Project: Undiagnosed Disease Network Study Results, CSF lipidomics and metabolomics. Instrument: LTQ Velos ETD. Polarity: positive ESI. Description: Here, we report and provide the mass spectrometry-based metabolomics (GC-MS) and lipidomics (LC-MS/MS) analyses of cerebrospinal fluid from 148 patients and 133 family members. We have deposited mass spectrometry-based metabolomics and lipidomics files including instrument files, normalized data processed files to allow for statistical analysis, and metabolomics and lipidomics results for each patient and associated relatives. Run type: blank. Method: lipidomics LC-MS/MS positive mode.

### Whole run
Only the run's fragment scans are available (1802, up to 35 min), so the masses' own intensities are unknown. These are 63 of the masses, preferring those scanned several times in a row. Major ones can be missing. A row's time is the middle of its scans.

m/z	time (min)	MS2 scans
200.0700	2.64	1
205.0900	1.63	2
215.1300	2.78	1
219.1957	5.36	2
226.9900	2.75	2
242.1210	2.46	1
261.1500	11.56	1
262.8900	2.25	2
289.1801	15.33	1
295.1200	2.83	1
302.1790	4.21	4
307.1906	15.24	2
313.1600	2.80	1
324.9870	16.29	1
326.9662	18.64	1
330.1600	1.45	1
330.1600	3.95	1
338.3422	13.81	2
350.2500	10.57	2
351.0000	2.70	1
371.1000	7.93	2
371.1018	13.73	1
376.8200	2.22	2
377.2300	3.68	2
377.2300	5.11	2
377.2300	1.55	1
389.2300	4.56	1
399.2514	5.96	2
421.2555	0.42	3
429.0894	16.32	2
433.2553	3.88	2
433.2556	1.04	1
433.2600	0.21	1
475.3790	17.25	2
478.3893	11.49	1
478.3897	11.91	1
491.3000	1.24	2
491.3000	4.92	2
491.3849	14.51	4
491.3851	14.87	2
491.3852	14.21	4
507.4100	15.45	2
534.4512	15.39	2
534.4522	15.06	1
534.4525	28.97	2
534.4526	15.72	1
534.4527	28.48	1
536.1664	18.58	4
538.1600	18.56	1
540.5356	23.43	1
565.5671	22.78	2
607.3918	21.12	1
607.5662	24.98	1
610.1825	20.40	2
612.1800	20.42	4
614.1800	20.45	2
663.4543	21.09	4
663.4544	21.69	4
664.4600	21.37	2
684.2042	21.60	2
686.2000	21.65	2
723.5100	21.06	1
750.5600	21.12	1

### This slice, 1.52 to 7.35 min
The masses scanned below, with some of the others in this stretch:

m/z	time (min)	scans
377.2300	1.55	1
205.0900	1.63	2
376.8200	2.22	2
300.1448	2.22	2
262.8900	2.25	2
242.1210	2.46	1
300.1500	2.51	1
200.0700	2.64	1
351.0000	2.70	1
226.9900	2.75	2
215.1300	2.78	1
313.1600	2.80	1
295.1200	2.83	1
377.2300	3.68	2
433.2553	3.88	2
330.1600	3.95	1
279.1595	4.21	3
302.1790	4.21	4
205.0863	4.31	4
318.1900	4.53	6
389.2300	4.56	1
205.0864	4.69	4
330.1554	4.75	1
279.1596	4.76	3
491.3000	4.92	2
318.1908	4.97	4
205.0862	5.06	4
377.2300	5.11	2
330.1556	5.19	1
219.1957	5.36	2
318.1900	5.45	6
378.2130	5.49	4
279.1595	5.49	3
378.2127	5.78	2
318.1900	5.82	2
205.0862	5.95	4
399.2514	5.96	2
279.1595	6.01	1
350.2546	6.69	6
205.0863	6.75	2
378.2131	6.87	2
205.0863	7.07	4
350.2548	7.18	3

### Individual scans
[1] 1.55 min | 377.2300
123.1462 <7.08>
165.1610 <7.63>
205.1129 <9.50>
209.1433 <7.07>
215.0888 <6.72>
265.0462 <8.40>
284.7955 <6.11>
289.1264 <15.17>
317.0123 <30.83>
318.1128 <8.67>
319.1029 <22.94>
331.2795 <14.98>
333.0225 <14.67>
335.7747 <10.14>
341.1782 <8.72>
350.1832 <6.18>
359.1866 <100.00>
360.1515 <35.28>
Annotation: Best ion formula, uncertain: C20H34NaO5+. The call may need more than this one scan. Much of the strong signal is not assigned to this ion.

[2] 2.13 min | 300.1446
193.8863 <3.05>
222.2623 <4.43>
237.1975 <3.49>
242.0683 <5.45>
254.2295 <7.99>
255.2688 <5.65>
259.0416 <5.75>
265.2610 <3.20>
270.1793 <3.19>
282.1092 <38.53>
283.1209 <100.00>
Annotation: Formula: undetermined. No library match.

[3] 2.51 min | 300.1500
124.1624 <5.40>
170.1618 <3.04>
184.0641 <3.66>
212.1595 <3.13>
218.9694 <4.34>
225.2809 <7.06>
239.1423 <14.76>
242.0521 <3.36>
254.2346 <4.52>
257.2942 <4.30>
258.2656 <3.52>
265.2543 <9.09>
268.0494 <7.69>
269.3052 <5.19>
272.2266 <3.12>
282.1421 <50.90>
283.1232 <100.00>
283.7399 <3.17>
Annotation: Neutral losses: NH3 to 283.1232. Ranked ion formulas (unconfirmed): C17H19FN3O+ 0.85. The first would be C17H18FN3O as [M+H]+. If C17H19FN3O+: assigned product ions: 283.1232 C17H16FN2O+, 282.1421 C17H17FN3+. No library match.

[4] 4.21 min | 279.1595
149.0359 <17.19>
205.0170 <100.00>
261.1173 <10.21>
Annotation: Composition C16H23O4+; not identified further. A better scan would help confirm this. Much of the strong signal is not assigned to this ion.

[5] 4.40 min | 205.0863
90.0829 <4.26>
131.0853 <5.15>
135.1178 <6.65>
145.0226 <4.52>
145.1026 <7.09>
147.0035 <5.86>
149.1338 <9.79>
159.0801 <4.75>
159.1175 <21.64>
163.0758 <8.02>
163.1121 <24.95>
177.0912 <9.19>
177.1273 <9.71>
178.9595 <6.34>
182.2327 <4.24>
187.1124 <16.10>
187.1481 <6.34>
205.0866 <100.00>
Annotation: Best ion formula, uncertain: C12H13O3+. A better scan would help confirm this.

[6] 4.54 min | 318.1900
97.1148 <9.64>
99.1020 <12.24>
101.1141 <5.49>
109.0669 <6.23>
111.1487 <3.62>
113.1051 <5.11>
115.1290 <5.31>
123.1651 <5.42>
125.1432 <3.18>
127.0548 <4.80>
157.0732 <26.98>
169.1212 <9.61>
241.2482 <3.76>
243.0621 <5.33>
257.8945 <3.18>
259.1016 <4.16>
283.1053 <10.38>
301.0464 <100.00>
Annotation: Composition C15H28NO6+; not identified further. A better scan would help confirm this. Much of the strong signal is not assigned to this ion.

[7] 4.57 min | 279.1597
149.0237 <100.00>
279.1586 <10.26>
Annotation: Tentatively Dibutyl phthalate, CCCCOC(=O)c1ccccc1C(=O)OCCCC or a related isomer (C16H22O4, [M+H]+). (p = 0.51). Likely class: Benzene and substituted derivatives.
Assigned peaks:
- m/z 149.0237 C8H5O3+
- m/z 279.1586 C16H23O4+ (precursor)

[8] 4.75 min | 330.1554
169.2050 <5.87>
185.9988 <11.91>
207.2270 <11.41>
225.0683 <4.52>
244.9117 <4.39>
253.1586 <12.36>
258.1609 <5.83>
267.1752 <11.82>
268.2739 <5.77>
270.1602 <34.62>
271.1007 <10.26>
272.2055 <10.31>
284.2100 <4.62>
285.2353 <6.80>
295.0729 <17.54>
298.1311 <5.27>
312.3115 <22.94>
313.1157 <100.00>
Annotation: Formula: undetermined. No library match.

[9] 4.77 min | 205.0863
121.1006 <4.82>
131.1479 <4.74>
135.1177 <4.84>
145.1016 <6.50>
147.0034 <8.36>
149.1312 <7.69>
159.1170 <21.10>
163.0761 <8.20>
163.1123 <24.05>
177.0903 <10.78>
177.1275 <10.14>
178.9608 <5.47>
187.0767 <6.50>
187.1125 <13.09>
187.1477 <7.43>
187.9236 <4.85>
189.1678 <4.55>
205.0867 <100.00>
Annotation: Best ion formula, uncertain: C12H13O3+. A better scan would help confirm this.

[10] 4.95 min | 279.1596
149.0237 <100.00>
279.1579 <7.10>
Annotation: Likely formula C16H22O4 ([M+H]+, ion C16H23O4+). (p = 0.89). Likely class: Benzene and substituted derivatives.
Assigned peaks:
- m/z 149.0237 C8H5O3+
- m/z 279.1579 C16H23O4+ (precursor)
Structure candidates for C16H22O4 [M+H]+, most likely first:
- Dibutyl phthalate, CCCCOC(=O)c1ccccc1C(=O)OCCCC (0.26)
- Octyl hydrogen phthalate, CCCCCCCCOC(=O)c1ccccc1C(=O)O (0.06)
- Diisobutyl phthalate, CC(C)COC(=O)c1ccccc1C(=O)OCC(C)C (0.05)
- not listed (0.63)

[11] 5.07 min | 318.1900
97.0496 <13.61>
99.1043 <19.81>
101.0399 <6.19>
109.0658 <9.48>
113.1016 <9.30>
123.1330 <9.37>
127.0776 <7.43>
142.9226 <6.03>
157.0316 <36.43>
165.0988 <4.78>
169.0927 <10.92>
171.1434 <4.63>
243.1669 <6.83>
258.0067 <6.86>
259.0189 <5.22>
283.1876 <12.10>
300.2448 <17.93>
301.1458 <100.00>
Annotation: Composition C15H28NO6+; not identified further. A better scan would help confirm this. Much of the strong signal is not assigned to this ion.

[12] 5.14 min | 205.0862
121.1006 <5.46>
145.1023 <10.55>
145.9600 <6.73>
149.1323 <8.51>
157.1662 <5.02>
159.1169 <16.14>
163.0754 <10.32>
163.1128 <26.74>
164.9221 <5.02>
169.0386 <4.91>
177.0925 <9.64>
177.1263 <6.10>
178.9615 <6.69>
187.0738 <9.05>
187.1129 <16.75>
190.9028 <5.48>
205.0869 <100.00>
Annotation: Best ion formula, uncertain: C12H13O3+. A better scan would help confirm this.

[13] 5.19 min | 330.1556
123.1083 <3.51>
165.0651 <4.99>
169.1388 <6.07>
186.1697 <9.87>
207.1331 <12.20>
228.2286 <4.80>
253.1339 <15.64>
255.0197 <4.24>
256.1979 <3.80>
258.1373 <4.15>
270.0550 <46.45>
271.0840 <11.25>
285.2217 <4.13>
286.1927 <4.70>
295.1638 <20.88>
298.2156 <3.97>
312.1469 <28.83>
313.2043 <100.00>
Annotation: Neutral losses: H2O to 312.1469, C3H9N to 271.0840. Formula: undetermined. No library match.

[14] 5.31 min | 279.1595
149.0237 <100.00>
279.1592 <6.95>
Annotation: Likely formula C16H22O4 ([M+H]+, ion C16H23O4+). (p = 0.97). Likely class: Benzene and substituted derivatives.
Assigned peaks:
- m/z 149.0237 C8H5O3+
- m/z 279.1592 C16H23O4+ (precursor)

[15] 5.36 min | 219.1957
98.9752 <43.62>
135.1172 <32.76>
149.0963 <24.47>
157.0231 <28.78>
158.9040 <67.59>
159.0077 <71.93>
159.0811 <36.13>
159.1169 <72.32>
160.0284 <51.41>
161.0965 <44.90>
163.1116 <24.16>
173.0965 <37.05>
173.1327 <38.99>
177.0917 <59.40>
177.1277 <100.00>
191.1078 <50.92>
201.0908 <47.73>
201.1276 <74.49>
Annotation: Formula: undetermined. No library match.

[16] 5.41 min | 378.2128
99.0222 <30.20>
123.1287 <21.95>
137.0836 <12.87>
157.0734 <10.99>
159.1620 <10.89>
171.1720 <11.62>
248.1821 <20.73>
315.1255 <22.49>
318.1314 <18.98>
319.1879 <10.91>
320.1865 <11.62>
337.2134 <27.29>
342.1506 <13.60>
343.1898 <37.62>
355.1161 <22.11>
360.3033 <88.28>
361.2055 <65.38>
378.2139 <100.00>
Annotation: By mass alone: 159.1620 C7H19N4+. Formula: undetermined. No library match.

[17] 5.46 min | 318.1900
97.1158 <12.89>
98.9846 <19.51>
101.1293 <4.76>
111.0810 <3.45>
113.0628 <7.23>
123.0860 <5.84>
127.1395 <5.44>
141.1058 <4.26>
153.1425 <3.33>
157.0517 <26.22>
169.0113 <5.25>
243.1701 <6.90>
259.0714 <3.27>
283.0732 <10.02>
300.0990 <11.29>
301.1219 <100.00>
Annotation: Composition C15H28NO6+; not identified further. A better scan would help confirm this. Much of the strong signal is not assigned to this ion.

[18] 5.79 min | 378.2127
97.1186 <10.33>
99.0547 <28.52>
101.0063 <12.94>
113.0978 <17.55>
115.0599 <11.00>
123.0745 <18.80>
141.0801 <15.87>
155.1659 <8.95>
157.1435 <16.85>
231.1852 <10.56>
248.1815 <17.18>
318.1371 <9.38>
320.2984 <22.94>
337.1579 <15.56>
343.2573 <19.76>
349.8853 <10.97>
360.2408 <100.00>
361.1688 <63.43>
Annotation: By mass alone: 157.1435 C7H17N4+, 113.0978 C7H13O+. Formula: undetermined. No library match.

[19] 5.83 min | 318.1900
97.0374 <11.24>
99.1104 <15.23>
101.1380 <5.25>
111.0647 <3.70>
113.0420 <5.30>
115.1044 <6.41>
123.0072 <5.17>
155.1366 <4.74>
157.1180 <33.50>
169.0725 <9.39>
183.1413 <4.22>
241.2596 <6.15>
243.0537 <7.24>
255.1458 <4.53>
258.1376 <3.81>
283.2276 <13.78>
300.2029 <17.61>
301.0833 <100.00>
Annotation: Composition C15H28NO6+; not identified further. A better scan would help confirm this. Much of the strong signal is not assigned to this ion.

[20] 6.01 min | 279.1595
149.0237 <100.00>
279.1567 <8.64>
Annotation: Likely formula C16H22O4 ([M+H]+, ion C16H23O4+). (p = 0.89). Likely class: Benzene and substituted derivatives.
Assigned peaks:
- m/z 149.0237 C8H5O3+
- m/z 279.1567 C16H23O4+ (precursor)
Structure candidates for C16H22O4 [M+H]+, most likely first:
- Dibutyl phthalate, CCCCOC(=O)c1ccccc1C(=O)OCCCC (0.17)
- Diisobutyl phthalate, CC(C)COC(=O)c1ccccc1C(=O)OCC(C)C (0.06)
- Octyl hydrogen phthalate, CCCCCCCCOC(=O)c1ccccc1C(=O)O (0.05)
- not listed (0.72)

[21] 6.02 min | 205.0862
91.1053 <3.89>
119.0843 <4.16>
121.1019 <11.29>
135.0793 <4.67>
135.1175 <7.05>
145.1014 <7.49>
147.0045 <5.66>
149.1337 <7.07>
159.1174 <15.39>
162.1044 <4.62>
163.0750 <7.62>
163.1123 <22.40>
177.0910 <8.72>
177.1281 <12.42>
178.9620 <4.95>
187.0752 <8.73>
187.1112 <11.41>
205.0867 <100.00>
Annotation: Best ion formula, uncertain: C12H13O3+. A better scan would help confirm this.

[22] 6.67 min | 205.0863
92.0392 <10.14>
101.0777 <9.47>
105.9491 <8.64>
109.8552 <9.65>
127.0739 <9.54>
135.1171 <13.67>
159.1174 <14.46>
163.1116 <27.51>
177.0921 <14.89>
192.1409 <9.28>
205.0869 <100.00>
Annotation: Best ion formula, uncertain: C12H13O3+. A better scan would help confirm this.

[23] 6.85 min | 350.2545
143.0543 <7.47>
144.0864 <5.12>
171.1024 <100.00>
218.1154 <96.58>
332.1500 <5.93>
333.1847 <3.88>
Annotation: Ranked ion formulas (unconfirmed): C17H36NO6+ 0.22. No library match.

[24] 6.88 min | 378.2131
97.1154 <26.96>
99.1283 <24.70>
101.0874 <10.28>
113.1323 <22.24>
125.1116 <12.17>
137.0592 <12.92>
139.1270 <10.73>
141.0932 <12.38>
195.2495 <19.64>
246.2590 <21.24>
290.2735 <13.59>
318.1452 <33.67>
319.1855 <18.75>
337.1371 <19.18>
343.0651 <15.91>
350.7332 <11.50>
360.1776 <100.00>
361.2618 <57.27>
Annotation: By mass alone: 113.1323 C8H17+. Formula: undetermined. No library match.

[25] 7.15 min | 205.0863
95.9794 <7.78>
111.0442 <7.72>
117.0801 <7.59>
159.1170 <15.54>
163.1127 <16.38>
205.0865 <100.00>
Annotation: Best ion formula, uncertain: C12H13O3+. A better scan would help confirm this.

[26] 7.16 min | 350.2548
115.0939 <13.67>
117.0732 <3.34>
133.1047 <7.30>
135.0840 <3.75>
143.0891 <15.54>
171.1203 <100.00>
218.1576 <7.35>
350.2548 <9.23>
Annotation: Ranked ion formulas (unconfirmed): C18H40NOS2+ 0.13. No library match.

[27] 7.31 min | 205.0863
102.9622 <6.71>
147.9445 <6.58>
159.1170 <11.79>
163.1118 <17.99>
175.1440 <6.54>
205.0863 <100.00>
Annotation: Composition C12H13O3+; not identified further. A better scan would help confirm this.

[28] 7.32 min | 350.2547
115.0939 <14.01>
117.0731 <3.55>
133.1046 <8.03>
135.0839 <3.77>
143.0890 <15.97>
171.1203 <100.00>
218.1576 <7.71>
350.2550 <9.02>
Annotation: Ranked ion formulas (unconfirmed): C21H36NOS+ 0.14. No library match.

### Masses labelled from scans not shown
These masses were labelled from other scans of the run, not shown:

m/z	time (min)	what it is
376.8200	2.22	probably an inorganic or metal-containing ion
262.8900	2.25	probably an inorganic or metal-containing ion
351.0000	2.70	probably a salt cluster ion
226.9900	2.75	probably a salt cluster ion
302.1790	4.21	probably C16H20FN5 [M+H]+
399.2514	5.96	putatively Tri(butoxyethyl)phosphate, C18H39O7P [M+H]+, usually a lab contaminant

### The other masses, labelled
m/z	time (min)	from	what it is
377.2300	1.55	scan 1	tentatively C20H34NaO5+ (the spectrum may be mixed)
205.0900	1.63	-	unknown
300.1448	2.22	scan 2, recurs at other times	unknown (perhaps background, or a peak's tail)
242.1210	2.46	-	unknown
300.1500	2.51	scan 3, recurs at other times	unknown (perhaps background, or a peak's tail)
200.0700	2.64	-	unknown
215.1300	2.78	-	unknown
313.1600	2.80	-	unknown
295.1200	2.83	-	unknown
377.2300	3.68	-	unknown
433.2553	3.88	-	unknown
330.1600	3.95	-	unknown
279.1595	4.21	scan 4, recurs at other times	probably C16H23O4+ (the spectrum may be mixed) (perhaps background, or a peak's tail)
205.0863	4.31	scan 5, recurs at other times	tentatively C12H13O3+ (perhaps background, or a peak's tail)
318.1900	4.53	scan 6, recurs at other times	probably C15H28NO6+ (the spectrum may be mixed) (perhaps background, or a peak's tail)
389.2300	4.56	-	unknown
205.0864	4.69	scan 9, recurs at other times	tentatively C12H13O3+ (perhaps background, or a peak's tail)
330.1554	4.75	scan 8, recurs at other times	unknown (perhaps background, or a peak's tail)
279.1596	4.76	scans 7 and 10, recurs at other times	tentatively Dibutyl phthalate or an isomer, C16H22O4 [M+H]+, usually a lab contaminant (perhaps background, or a peak's tail)
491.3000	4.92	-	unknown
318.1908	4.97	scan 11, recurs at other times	probably C15H28NO6+ (the spectrum may be mixed) (perhaps background, or a peak's tail)
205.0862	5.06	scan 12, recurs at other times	tentatively C12H13O3+ (perhaps background, or a peak's tail)
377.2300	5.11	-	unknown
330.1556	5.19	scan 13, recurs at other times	unknown (perhaps background, or a peak's tail)
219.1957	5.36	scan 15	unknown
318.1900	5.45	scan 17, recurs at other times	probably C15H28NO6+ (the spectrum may be mixed) (perhaps background, or a peak's tail)
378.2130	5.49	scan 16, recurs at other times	unknown (perhaps background, or a peak's tail)
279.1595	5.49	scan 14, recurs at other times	probably C16H22O4 [M+H]+ (perhaps background, or a peak's tail)
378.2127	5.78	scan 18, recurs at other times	unknown (perhaps background, or a peak's tail)
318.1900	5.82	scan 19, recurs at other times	probably C15H28NO6+ (the spectrum may be mixed) (perhaps background, or a peak's tail)
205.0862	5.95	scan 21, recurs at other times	tentatively C12H13O3+ (perhaps background, or a peak's tail)
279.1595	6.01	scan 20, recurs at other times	probably C16H22O4 [M+H]+ (perhaps background, or a peak's tail)
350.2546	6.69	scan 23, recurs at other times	unknown (perhaps background, or a peak's tail)
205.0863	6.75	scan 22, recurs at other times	tentatively C12H13O3+ (perhaps background, or a peak's tail)
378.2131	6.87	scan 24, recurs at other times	unknown (perhaps background, or a peak's tail)
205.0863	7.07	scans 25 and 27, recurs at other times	tentatively C12H13O3+ (perhaps background, or a peak's tail)
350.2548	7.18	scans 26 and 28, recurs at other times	unknown (perhaps background, or a peak's tail)